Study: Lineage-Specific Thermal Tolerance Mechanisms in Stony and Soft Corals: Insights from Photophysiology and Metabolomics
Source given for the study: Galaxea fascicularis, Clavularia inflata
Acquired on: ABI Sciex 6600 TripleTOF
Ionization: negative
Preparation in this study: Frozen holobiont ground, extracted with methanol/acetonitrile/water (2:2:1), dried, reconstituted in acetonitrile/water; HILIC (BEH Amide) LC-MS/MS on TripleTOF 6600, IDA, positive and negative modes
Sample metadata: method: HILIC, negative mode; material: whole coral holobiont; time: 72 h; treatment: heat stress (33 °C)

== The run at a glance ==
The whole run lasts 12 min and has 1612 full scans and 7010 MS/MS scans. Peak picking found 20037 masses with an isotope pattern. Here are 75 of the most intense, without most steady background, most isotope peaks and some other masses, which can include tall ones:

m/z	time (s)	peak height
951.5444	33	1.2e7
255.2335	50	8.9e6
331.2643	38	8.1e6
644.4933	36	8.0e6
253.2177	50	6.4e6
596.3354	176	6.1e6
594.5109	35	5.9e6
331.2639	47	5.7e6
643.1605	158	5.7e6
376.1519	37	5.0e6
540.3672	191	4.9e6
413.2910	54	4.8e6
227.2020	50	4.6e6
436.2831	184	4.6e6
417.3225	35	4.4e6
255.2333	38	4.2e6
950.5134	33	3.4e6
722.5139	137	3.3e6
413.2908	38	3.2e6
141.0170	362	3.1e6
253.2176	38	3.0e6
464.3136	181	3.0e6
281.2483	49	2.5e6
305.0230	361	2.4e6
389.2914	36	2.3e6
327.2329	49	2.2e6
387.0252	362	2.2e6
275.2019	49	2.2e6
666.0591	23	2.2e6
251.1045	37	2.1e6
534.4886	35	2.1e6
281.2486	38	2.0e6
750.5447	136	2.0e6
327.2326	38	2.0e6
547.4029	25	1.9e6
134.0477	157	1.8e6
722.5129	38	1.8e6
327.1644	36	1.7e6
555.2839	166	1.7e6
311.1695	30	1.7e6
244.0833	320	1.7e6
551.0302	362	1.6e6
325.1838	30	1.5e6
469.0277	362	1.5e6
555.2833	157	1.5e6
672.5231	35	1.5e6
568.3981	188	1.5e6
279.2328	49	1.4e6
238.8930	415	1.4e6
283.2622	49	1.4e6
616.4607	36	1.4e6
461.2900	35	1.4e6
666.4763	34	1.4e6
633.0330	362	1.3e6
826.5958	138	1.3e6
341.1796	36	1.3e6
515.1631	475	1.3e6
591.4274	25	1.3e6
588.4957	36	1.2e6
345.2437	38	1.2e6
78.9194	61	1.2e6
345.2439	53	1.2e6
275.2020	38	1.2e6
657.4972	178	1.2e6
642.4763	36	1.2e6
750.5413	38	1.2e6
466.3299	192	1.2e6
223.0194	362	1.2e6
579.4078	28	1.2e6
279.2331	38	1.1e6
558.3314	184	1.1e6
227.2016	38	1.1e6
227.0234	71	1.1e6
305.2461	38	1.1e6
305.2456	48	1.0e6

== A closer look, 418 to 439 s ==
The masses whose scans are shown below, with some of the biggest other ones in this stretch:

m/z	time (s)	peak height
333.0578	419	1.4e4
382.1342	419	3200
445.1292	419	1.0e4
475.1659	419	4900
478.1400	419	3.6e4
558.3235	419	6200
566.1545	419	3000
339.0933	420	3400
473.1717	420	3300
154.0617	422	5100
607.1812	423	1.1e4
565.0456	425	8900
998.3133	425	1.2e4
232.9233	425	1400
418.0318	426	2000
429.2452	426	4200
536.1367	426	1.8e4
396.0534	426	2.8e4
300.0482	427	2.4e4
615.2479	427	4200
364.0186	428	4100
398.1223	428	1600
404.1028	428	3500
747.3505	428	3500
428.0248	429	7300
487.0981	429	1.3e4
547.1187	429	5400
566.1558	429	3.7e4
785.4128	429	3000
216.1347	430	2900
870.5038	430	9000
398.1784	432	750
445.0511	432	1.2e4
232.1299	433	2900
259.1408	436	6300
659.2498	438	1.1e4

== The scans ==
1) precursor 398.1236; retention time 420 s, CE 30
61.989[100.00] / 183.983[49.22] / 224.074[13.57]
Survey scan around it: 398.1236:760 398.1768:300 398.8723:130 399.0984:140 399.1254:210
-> Ion formula probably C21H20NO7-. (p = 0.71)

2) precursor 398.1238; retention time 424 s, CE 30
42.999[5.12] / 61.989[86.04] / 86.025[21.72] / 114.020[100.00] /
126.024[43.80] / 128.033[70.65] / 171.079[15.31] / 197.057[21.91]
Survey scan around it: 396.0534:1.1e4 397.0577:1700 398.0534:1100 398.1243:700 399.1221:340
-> Ion formula probably C21H20NO7-. A better scan would help confirm this. (p = 0.70) The spectrum may be mixed.
Annotated peaks: 86.025: C3H4NO2-; 114.020: C4H4NO3-

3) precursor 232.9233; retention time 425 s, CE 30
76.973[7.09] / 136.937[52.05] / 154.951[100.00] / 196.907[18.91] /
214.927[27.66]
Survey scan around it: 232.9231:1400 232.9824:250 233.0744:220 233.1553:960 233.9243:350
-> Reads as inorganic or metal-containing ion. A better scan would help confirm this. (p = 0.78) The spectrum may be mixed.

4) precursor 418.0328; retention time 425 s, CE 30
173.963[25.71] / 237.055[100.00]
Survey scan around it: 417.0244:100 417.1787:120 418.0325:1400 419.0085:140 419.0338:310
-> Ion formula probably C12H17N3NaO8S2-. Another ion of the same compound would help confirm this. (p = 0.70).
Annotated peaks: 237.055: C7H13N2O5S- (loss of C5H4NNaO3S)

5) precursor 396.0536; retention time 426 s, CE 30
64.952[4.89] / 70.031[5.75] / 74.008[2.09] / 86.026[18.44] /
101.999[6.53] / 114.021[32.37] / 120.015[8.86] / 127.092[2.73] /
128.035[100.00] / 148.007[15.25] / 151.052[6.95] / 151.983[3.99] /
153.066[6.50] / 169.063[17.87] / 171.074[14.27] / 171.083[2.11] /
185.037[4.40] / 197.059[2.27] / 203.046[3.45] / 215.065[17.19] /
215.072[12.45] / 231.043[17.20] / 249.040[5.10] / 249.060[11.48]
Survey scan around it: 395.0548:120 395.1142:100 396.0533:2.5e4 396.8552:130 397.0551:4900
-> C12H18N3O8S2-; most likely C12H19N3O8S2 as [M-H]-. No structure assigned. (p = 0.97). Class: Carboxylic acids and derivatives.
Annotated peaks: 64.952: HS2-; 70.031: C3H4NO-; 86.026: C3H4NO2-; 128.035: C5H6NO3-; 148.007: C4H6NO3S-; 151.052: C7H7N2O2-; 153.066: C7H9N2O2-; 169.063: C7H9N2O3-; 215.065: C12H11N2S-; 215.072: C8H13N3O2S-•; 231.043: C8H11N2O4S- (loss of C4H7NO4S); 249.040: C4H13N2O8S- (loss of C8H5NS)
Possible structures for C12H19N3O8S2 [M-H]- (probability): NC(CCC(=O)NC(CSSCC(NC=O)C(=O)O)C(=O)O)C(=O)O (in silico) 0.16; none of these 0.84

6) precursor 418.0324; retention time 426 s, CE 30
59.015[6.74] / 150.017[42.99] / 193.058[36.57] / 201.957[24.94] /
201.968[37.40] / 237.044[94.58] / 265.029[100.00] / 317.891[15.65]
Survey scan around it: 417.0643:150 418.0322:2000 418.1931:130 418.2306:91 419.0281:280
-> C12H17N3NaO8S2-; most likely C12H19N3O8S2 as [M+Na-2H]-. No structure assigned. Another ion of the same compound would help confirm this. (p = 0.70).
Annotated peaks: 201.957: C4N3O5S-; 201.968: C2H4NO8S-; 237.044: C8H13O6S- (loss of C4H4N3NaO2S)

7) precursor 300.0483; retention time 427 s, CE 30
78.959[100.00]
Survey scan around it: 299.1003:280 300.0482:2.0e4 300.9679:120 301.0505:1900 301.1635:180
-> C8H15NO9P-; most likely C8H16NO9P as [M-H]-. No structure assigned. (p = 0.99). Class: Organooxygen compounds.
Annotated peaks: 78.959: O3P-
Possible structures for C8H16NO9P [M-H]- (probability): N-Acetyl-glucosamine 1-phosphate, CC(=O)NC1C(OP(=O)(O)O)OC(CO)C(O)C1O 0.28; N-Acetyl-D-Glucosamine 6-Phosphate, CC(=O)NC1C(O)OC(COP(=O)(O)O)C(O)C1O 0.05; none of these 0.67

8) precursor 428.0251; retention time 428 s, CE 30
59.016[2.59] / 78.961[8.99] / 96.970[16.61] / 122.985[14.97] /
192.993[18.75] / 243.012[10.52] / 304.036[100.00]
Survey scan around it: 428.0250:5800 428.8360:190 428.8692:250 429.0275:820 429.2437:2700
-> C11H16N3O11P2-; most likely C11H17N3O11P2 as [M-H]-. No structure assigned.

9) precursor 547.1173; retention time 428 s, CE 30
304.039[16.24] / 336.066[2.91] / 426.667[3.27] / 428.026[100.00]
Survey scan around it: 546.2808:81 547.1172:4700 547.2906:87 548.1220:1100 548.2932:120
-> Tentatively Citicoline, C[N+](C)(C)CCOP(=O)(O)OP(=O)([O-])OCC1OC(n2ccc(N)nc2=O)C(O)C1O or a related isomer (C14H26N4O11P2, [M+CH3COO]-). Another ion of the same compound would help confirm this. (p = 0.54).
Annotated peaks: 428.026: C11H16N3O11P2- (loss of C5H13NO2)

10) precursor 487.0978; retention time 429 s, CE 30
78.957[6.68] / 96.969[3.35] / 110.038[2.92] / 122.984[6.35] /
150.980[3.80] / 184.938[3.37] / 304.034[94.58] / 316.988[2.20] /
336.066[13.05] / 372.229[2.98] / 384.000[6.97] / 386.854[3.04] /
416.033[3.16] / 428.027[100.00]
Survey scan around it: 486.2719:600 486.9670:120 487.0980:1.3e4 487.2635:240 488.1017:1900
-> Elutes with scan 9, and the two masses fit one molecule, C14H26N4O11P2, as [M+CH3COO]- there and [M-H]- here. Putatively Citicoline (C14H26N4O11P2, [M-H]-): [N+](C)(C)(C)CCOP(=O)(O)OP(=O)([O-])OCC1OC(n2ccc(N)nc2=O)C(O)C1O A positional isomer or stereoisomer could give the same spectrum. Compound class: Pyrimidine nucleotides.
Annotated peaks: 96.969: H2O4P- dihydrogen phosphate; 122.984: C2H4O4P-; 150.980: C3H4O5P-; 336.066: C11H18N2O6P2-•; 384.000: C9H12N3O10P2- (loss of C5H13NO); 428.027: C11H16N3O11P2- (loss of C3H9N)

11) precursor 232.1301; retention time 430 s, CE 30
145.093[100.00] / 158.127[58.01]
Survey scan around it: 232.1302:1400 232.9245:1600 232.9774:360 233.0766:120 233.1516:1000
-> Ion formula probably C9H18N3O4-. A better scan would help confirm this. Some main peaks are unassigned, so the spectrum may be mixed.

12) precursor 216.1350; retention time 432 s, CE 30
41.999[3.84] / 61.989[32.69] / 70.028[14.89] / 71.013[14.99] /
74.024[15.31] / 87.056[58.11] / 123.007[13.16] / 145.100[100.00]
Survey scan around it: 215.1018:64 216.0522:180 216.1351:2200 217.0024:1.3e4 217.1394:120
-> Ion formula C9H18N3O3-; adduct and structure open. A better scan would help confirm this.

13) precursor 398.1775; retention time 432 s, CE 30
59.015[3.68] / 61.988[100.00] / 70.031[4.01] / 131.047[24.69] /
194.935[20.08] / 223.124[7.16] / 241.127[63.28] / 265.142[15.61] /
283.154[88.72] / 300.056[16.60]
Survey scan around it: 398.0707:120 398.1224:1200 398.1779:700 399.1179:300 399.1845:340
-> No annotation. The spectrum may be mixed.

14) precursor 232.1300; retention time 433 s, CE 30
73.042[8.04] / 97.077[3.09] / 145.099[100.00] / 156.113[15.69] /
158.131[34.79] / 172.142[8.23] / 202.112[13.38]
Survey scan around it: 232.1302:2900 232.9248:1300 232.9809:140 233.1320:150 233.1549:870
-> C9H18N3O4-; most likely C9H19N3O4 as [M-H]-. No structure assigned. A better scan would help confirm this. (p = 0.72).
Annotated peaks: 73.042: C2H5N2O- (loss of C7H13NO3); 145.099: C6H13N2O2- (loss of C3H5NO2); 158.131: C7H16N3O- (loss of C2H2O3)
Possible structures for C9H19N3O4 [M-H]- (probability): Lysinoalanine, (S,S)-, NC(CCCCNCC(N)C(=O)O)C(=O)O 0.12; none of these 0.88

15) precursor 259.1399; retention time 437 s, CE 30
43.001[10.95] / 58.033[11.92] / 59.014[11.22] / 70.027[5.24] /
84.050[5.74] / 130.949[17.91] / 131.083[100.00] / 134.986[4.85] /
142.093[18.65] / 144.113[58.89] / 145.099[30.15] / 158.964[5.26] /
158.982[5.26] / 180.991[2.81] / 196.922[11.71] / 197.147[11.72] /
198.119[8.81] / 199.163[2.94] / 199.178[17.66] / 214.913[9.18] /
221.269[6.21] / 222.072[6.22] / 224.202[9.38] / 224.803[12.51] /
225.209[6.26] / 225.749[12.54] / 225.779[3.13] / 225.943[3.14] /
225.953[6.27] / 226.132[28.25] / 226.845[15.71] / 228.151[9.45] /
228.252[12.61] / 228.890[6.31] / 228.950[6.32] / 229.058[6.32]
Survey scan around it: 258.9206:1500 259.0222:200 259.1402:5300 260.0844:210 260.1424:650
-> Low-mass fragments fit 144.113 C6H14N3O-, 59.014 C2H3O2-. Formula candidates: C10H19N4O4-, score 0.12.

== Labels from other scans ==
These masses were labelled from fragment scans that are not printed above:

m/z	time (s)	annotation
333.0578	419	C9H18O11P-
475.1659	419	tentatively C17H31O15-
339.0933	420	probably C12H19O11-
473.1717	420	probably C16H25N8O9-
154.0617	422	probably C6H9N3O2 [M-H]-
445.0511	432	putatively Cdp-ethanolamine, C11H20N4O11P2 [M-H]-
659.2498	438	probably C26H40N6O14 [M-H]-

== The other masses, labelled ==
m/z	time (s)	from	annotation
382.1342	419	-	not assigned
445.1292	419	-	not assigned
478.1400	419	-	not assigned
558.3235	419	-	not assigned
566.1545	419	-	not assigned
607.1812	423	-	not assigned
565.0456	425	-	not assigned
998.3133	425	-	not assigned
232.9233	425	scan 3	probably an inorganic or metal-containing ion
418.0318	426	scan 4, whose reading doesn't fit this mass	not assigned
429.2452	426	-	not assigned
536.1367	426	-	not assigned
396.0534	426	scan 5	probably C12H19N3O8S2 [M-H]-
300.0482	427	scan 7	probably C8H16NO9P [M-H]-
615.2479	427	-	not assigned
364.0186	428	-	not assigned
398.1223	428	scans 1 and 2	tentatively C21H20NO7-
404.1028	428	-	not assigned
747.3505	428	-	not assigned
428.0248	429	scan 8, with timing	C11H16N3O11P2-, probably an in-source fragment of the molecule that gives 487.0981 (putatively Citicoline)
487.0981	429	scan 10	putatively Citicoline, C14H26N4O11P2 [M-H]-
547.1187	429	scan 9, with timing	probably [M+CH3COO]- of the molecule that gives 487.0981 (putatively Citicoline)
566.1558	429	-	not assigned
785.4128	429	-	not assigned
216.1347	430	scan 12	probably C9H18N3O3-
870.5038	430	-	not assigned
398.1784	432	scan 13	not assigned
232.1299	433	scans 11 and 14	probably C9H19N3O4 [M-H]-
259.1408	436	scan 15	not assigned

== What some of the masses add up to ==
- At 429 s, 3 masses probably come from one molecule, putatively Citicoline (C14H26N4O11P2): 487.0981 [M-H]-, 547.1187 [M+CH3COO]- and 428.0248 fragment.